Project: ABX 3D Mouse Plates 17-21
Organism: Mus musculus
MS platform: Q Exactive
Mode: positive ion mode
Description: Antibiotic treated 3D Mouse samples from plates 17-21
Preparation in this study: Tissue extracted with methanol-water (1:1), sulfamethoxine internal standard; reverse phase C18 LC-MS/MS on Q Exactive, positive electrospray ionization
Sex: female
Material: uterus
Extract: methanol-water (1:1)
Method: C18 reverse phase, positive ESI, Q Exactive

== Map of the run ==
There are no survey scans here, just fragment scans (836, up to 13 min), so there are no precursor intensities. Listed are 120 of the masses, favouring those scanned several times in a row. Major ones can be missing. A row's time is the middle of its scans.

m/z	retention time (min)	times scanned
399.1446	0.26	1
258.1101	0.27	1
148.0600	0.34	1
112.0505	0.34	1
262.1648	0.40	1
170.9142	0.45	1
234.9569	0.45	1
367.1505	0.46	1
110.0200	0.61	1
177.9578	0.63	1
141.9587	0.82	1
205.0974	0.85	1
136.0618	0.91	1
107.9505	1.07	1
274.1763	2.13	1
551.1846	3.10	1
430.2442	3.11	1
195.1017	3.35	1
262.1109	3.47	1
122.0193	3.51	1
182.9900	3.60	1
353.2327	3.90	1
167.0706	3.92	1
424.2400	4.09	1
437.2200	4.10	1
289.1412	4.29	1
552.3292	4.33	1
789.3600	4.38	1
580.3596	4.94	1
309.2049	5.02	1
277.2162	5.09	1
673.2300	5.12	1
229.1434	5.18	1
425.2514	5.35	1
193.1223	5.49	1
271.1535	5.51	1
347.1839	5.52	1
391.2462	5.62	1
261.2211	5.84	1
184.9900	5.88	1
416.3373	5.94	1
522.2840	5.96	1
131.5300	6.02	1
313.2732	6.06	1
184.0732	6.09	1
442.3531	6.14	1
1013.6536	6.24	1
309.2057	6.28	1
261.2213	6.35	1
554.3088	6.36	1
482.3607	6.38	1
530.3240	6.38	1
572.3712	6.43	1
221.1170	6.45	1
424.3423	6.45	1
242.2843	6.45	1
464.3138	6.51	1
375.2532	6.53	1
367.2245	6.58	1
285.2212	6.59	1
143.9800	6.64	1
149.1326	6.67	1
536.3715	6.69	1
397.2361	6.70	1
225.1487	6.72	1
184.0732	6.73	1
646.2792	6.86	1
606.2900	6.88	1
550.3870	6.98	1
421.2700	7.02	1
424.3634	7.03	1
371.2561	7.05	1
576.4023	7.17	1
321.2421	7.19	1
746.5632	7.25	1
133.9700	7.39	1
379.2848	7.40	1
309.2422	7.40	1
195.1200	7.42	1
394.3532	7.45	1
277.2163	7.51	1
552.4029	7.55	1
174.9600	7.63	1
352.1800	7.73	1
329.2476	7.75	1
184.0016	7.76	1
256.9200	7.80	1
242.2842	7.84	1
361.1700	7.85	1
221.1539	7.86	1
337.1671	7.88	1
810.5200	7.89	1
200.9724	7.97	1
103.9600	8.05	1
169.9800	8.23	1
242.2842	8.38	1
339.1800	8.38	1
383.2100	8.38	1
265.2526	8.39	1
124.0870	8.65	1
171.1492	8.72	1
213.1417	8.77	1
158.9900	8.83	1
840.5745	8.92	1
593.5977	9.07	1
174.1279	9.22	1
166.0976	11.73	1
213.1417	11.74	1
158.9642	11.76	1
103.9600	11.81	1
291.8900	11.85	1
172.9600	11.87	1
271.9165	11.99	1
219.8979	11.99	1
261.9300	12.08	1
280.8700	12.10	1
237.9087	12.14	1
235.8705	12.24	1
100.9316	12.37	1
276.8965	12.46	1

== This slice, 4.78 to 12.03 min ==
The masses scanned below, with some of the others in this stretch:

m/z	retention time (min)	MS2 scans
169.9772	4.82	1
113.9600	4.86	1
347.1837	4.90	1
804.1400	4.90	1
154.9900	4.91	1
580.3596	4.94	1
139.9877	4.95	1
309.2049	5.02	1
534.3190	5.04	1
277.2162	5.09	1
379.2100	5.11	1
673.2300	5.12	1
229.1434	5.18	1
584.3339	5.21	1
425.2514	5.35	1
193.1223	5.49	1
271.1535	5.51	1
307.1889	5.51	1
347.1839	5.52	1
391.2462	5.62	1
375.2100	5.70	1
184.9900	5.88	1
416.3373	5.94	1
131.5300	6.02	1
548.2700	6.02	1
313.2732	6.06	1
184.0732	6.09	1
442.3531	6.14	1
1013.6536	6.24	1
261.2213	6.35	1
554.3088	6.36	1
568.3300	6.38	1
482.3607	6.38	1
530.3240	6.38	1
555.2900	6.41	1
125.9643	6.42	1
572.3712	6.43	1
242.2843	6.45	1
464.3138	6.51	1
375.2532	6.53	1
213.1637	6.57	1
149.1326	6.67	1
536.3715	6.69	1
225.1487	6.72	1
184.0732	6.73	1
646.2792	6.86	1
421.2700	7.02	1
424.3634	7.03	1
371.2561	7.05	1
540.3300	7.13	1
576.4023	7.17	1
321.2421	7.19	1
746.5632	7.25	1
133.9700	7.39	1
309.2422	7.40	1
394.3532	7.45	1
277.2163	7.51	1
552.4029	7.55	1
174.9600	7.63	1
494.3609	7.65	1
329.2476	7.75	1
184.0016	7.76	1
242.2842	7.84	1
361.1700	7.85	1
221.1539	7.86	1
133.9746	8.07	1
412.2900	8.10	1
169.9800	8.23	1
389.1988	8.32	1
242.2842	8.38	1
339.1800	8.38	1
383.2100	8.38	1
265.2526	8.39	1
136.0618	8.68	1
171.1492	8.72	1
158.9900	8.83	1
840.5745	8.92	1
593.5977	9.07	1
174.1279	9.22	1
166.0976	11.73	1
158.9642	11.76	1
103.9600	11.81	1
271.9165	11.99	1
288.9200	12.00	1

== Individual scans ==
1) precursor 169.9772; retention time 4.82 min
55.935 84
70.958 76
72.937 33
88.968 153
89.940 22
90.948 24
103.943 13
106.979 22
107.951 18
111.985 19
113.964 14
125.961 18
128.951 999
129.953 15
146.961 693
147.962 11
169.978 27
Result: Likely inorganic or metal-containing ion. (p = 0.80)

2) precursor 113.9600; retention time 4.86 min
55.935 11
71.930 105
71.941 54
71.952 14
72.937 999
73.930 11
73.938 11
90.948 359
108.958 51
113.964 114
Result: Likely inorganic or metal-containing ion. (p = 0.80)

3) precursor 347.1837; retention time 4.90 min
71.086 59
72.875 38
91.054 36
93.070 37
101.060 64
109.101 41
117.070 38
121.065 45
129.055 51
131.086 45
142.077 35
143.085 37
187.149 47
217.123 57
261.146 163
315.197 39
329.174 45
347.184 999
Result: Ion formula probably C18H28NaO5+. A better scan would help confirm this. (p = 0.80).
Fragment ions:
m/z 71.086 C5H11+
m/z 91.054 C7H7+
m/z 93.070 C7H9+
m/z 101.060 C5H9O2+
m/z 109.101 C8H13+
m/z 117.070 C9H9+
m/z 121.065 C8H9O+
m/z 129.055 C6H9O3+
m/z 131.086 C10H11+
m/z 142.077 C11H10+•
m/z 143.085 C11H11+
m/z 187.149 C14H19+
m/z 217.123 C14H17O2+
m/z 261.146 C14H22NaO3+ loss of C4H6O2
m/z 347.184 C18H28NaO5+ (precursor)

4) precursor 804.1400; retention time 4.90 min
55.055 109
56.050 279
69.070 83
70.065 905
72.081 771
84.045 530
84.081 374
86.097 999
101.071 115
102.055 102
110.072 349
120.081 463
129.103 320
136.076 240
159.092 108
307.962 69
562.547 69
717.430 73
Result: Low-mass fragments fit 159.092 C10H11N2+, 136.076 C8H10NO+, 129.103 C6H13N2O+, 120.081 C8H10N+, 110.072 C5H8N3+, 102.055 C4H8NO2+, 101.071 C4H9N2O+, 86.097 C5H12N+, 84.081 C5H10N+, 84.045 C4H6NO+, 72.081 C4H10N+, 70.065 C4H8N+, 69.070 C5H9+, 55.055 C4H7+. Often a marker: 136.076 (tyrosine immonium), 120.081 (phenylalanine immonium), 110.072 (histidine immonium); isomers are possible.

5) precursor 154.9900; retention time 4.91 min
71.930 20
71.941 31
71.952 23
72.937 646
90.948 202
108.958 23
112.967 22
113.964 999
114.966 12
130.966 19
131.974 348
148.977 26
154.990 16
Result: Likely inorganic or metal-containing ion. (p = 0.80)

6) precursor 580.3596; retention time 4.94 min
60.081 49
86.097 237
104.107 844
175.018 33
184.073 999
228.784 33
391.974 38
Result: Likely formula C28H54NO9P ([M+H]+, ion C28H55NO9P+). (p = 0.89). Likely class: Glycerophospholipids.
Fragment ions:
m/z 60.081 C3H10N+
m/z 86.097 C5H12N+
m/z 104.107 C5H14NO+
m/z 184.073 C5H15NO4P+

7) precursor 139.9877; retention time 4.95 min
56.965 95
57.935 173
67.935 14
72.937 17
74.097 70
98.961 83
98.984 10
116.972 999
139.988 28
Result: Likely inorganic or metal-containing ion. (p = 0.80)

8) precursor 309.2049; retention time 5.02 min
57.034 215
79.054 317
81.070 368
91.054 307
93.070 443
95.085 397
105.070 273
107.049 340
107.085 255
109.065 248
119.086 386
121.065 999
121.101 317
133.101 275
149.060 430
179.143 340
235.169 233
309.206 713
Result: Ion formula probably C18H29O4+. A better scan would help confirm this. (p = 0.74).
Fragment ions:
m/z 57.034 C3H5O+
m/z 79.054 C6H7+
m/z 81.070 C6H9+
m/z 91.054 C7H7+
m/z 93.070 C7H9+
m/z 95.085 C7H11+
m/z 105.070 C8H9+
m/z 107.049 C7H7O+
m/z 107.085 C8H11+
m/z 109.065 C7H9O+
m/z 119.086 C9H11+
m/z 121.065 C8H9O+
m/z 121.101 C9H13+
m/z 133.101 C10H13+
m/z 149.060 C9H9O2+
m/z 179.143 C12H19O+
m/z 235.169 C15H23O2+ loss of C3H6O2
m/z 309.206 C18H29O4+ (precursor)

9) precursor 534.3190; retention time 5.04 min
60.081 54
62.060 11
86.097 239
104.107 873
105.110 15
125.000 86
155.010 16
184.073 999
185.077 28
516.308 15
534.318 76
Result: Likely the lipid PC 18:2 (C26H48NO8P, [M+H]+). (p = 0.88).
Fragment ions:
m/z 60.081 C3H10N+
m/z 86.097 C5H12N+
m/z 104.107 C5H14NO+
m/z 125.000 C2H6O4P+
m/z 184.073 C5H15NO4P+
m/z 534.318 C26H49NO8P+ (precursor)

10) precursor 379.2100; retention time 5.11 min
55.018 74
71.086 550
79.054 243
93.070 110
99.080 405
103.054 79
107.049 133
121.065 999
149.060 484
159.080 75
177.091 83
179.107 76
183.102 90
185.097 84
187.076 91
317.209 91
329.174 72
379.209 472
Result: Ion formula probably C19H32NaO6+. A better scan would help confirm this. (p = 0.73).
Fragment ions:
m/z 55.018 C3H3O+
m/z 71.086 C5H11+
m/z 79.054 C6H7+
m/z 93.070 C7H9+
m/z 99.080 C6H11O+
m/z 103.054 C8H7+
m/z 107.049 C7H7O+
m/z 121.065 C8H9O+
m/z 149.060 C9H9O2+
m/z 159.080 C11H11O+
m/z 177.091 C11H13O2+
m/z 179.107 C11H15O2+
m/z 183.102 C10H15O3+
m/z 185.097 C13H13O+
m/z 187.076 C12H11O2+
m/z 317.209 C18H30NaO3+ loss of CH2O3
m/z 379.209 C19H32NaO6+ (precursor)

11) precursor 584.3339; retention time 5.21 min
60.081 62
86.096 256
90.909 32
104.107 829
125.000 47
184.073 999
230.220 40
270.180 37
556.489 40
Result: Tentatively the lipid LPC 22:6;O (C30H50NO8P, [M+H]+). (p = 0.58).
Fragment ions:
m/z 60.081 C3H10N+
m/z 86.096 C5H12N+
m/z 104.107 C5H14NO+
m/z 125.000 C2H6O4P+
m/z 184.073 C5H15NO4P+

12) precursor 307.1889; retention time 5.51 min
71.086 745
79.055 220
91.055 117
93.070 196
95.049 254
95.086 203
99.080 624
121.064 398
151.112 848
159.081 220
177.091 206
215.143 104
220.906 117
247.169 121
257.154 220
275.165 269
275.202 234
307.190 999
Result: Neutral losses: C2H4O2 to 247.169. Low-mass fragments fit 151.112 C10H15O+, 121.064 C8H9O+, 99.080 C6H11O+, 95.086 C7H11+, 95.049 C6H7O+, 93.070 C7H9+, 91.055 C7H7+, 79.055 C6H7+, 71.086 C5H11+.

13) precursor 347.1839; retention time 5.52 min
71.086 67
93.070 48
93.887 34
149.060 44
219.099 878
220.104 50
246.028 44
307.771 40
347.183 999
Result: Ion formula probably C18H28NaO5+. A better scan would help confirm this. (p = 0.68).
Fragment ions:
m/z 71.086 C5H11+
m/z 93.070 C7H9+
m/z 149.060 C9H9O2+
m/z 219.099 C11H16NaO3+
m/z 347.183 C18H28NaO5+ (precursor)

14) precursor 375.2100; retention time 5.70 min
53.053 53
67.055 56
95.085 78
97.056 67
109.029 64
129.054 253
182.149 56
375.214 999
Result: Low-mass fragments fit 129.054 C6H9O3+, 109.029 C6H5O2+, 95.085 C7H11+, 67.055 C5H7+.

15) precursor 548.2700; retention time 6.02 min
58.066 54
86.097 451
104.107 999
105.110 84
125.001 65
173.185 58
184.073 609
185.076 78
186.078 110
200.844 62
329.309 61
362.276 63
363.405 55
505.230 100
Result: Low-mass fragments fit 104.107 C5H14NO+, 86.097 C5H12N+. Often a marker: 104.107 (choline); isomers are possible.

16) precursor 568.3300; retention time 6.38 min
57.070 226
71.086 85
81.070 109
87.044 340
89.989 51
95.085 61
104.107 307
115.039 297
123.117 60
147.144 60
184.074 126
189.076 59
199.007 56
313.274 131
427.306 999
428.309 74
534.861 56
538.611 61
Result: Low-mass fragments fit 123.117 C9H15+, 115.039 C5H7O3+, 104.107 C5H14NO+, 87.044 C4H7O2+, 81.070 C6H9+, 71.086 C5H11+, 57.070 C4H9+. Often a marker: 104.107 (choline); isomers are possible.

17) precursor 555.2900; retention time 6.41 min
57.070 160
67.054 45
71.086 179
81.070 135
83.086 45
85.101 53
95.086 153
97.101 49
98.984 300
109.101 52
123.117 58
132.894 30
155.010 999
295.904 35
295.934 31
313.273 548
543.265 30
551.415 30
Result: Likely the lipid LPI 16:0 (C25H49O12P, [M+H-H2O]+). (p = 0.81).
Fragment ions:
m/z 57.070 C4H9+
m/z 67.054 C5H7+
m/z 71.086 C5H11+
m/z 81.070 C6H9+
m/z 83.086 C6H11+
m/z 85.101 C6H13+
m/z 95.086 C7H11+
m/z 97.101 C7H13+
m/z 98.984 H4O4P+
m/z 109.101 C8H13+
m/z 123.117 C9H15+
m/z 155.010 C3H8O5P+
m/z 313.273 C19H37O3+

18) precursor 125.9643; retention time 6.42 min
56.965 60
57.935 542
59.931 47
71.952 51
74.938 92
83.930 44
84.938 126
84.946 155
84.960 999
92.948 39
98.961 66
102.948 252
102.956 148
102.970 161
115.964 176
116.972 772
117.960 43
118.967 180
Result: Likely inorganic or metal-containing ion. (p = 0.80)

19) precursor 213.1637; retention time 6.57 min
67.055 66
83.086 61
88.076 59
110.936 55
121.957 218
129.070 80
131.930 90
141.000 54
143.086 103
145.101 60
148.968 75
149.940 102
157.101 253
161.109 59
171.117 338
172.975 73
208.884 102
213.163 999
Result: Ion formula probably C16H21+.

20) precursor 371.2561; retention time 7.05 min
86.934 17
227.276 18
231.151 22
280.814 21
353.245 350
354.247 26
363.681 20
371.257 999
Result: Ion formula probably C22H36NaO3+. (p = 0.77).
Fragment ions:
m/z 353.245 C22H34NaO2+ loss of H2O
m/z 371.257 C22H36NaO3+ (precursor)

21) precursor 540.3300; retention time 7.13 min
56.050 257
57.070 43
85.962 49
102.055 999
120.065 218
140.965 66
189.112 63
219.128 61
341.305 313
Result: Likely formula C25H50NO9P ([M+H]+, ion C25H51NO9P+). (p = 0.96). Likely class: Glycerophospholipids.
Fragment ions:
m/z 56.050 C3H6N+
m/z 57.070 C4H9+
m/z 102.055 C4H8NO2+
m/z 120.065 C4H10NO3+
m/z 189.112 C9H17O4+
m/z 341.305 C21H41O3+
Structure candidates for C25H50NO9P [M+H]+, most likely first:
28% CCCCCCCCCCCCCCCCCC(=O)OCC(O)COP(=O)(O)OC(C)C(N)C(=O)O
9% CCCCCCCCCCCCCCCCCC(=O)OCC(O)COP(=O)(O)OCC(NC)C(=O)O
3% CCCCCCCCCCCCCCCCCC(=O)OCC(O)COP(=O)(O)OCC(N)C(=O)OC
60% other

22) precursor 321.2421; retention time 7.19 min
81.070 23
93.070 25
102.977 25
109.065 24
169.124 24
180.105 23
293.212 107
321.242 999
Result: Ion formula probably C20H33O3+. (p = 0.83).
Fragment ions:
m/z 81.070 C6H9+
m/z 93.070 C7H9+
m/z 109.065 C7H9O+
m/z 293.212 C18H29O3+ loss of C2H4
m/z 321.242 C20H33O3+ (precursor)

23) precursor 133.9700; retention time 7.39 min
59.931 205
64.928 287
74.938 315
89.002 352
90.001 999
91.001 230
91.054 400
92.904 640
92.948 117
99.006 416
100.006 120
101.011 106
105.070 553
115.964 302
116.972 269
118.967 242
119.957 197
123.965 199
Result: Unassigned.

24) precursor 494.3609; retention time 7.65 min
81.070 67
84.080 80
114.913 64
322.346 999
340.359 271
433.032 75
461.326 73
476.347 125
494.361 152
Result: Likely the lipid LPE O-20:1 (C25H52NO6P, [M+H]+). (p = 0.88).
Fragment ions:
m/z 81.070 C6H9+
m/z 84.080 C5H10N+
m/z 322.346 C22H44N+
m/z 494.361 C25H53NO6P+ (precursor)

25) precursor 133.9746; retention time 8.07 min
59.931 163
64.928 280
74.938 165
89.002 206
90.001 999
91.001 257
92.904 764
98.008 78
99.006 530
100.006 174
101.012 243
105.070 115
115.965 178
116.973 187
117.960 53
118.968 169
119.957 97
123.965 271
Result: Likely inorganic or metal-containing ion. A better scan would help confirm this. (p = 0.78)

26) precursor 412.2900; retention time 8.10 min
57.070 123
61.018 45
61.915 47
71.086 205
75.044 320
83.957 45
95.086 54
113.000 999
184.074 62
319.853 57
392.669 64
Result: Ion formula probably C20H44O6P+. What was isolated is the M+1 isotope of that ion. (p = 0.56)

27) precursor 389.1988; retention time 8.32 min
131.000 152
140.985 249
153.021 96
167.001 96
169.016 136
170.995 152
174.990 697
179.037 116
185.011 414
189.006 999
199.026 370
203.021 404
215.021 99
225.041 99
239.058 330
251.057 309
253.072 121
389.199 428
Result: Likely metal adduct ion. (p = 0.86)

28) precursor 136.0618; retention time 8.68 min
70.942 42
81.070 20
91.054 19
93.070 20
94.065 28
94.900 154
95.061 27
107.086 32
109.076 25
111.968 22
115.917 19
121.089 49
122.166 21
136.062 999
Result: Ion formula probably C5H6N5+. A better scan would help confirm this.

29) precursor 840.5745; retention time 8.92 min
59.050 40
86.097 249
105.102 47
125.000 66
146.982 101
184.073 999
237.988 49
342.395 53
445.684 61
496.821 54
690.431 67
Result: Tentatively the lipid PS 40:4 (C46H82NO10P, [M+H]+). This spectrum alone may not be enough to confirm it. (p = 0.51).
Fragment ions:
m/z 59.050 C3H7O+
m/z 86.097 C5H12N+
m/z 125.000 C2H6O4P+
m/z 184.073 C5H15NO4P+

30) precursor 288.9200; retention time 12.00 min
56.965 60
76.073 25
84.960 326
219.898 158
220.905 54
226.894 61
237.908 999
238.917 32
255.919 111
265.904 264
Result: Likely inorganic or metal-containing ion. (p = 0.80)

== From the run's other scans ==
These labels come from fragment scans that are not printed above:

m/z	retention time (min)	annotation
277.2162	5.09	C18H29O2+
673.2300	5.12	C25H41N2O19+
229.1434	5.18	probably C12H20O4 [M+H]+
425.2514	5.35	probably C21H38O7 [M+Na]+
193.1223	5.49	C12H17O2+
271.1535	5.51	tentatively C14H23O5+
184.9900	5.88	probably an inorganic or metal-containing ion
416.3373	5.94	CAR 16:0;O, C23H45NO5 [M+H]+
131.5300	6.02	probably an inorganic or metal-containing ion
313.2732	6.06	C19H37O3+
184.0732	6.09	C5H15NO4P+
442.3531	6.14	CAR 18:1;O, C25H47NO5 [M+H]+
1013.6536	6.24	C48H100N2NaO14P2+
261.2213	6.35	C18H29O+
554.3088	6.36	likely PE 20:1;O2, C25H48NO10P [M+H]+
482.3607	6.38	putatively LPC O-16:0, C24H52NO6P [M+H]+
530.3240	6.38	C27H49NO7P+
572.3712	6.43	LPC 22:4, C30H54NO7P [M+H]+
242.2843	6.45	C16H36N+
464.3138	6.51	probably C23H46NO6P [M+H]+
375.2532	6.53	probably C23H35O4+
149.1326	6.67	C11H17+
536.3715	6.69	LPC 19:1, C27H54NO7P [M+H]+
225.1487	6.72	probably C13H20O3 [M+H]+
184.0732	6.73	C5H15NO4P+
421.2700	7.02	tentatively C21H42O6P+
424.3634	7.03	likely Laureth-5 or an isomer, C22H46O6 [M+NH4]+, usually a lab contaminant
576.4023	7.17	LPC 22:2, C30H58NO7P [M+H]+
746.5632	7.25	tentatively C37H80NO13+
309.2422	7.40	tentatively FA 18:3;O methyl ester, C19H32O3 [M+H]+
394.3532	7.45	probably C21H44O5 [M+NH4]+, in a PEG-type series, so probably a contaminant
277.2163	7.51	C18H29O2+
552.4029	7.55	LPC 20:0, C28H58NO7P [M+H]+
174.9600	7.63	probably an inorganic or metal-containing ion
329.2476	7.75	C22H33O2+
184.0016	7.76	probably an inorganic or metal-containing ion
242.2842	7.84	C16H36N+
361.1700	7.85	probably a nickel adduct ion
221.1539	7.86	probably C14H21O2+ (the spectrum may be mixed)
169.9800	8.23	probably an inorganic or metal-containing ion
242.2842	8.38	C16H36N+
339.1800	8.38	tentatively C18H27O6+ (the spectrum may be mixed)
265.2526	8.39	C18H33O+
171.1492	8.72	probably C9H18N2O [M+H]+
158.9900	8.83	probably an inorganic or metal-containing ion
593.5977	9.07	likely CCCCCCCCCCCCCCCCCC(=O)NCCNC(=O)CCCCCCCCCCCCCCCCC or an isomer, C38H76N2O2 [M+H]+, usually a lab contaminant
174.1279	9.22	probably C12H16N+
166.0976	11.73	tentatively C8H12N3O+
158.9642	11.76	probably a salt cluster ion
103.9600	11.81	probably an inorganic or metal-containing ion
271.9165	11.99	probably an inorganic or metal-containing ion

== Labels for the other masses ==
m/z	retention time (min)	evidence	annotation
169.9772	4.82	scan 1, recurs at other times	probably an inorganic or metal-containing ion (perhaps background, or a peak's tail)
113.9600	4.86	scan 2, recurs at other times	probably an inorganic or metal-containing ion (perhaps background, or a peak's tail)
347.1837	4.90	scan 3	tentatively C18H28NaO5+
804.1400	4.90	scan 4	no label
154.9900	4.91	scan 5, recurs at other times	probably an inorganic or metal-containing ion (perhaps background, or a peak's tail)
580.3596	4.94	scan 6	probably C28H54NO9P [M+H]+
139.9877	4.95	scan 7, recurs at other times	probably an inorganic or metal-containing ion (perhaps background, or a peak's tail)
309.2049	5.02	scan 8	tentatively C18H29O4+
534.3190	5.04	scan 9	likely PC 18:2, C26H48NO8P [M+H]+
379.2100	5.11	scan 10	tentatively C19H32NaO6+
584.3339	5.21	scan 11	tentatively LPC 22:6;O, C30H50NO8P [M+H]+
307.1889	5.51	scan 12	no label
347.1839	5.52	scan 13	tentatively C18H28NaO5+
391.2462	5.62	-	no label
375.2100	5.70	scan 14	no label
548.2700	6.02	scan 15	no label
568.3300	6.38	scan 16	no label
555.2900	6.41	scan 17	likely LPI 16:0, C25H49O12P [M+H-H2O]+
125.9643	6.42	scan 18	probably an inorganic or metal-containing ion
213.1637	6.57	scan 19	tentatively C16H21+
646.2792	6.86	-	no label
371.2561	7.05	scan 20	tentatively C22H36NaO3+
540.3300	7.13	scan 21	probably C25H50NO9P [M+H]+
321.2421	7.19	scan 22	tentatively C20H33O3+
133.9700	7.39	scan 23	no label
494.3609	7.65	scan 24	likely LPE O-20:1, C25H52NO6P [M+H]+
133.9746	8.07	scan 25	probably an inorganic or metal-containing ion
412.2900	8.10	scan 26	perhaps an isotope peak of C20H44O6P+
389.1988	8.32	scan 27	probably a metal adduct ion
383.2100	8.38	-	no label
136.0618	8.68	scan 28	tentatively C5H6N5+
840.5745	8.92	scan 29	tentatively PS 40:4, C46H82NO10P [M+H]+
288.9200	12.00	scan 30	probably an inorganic or metal-containing ion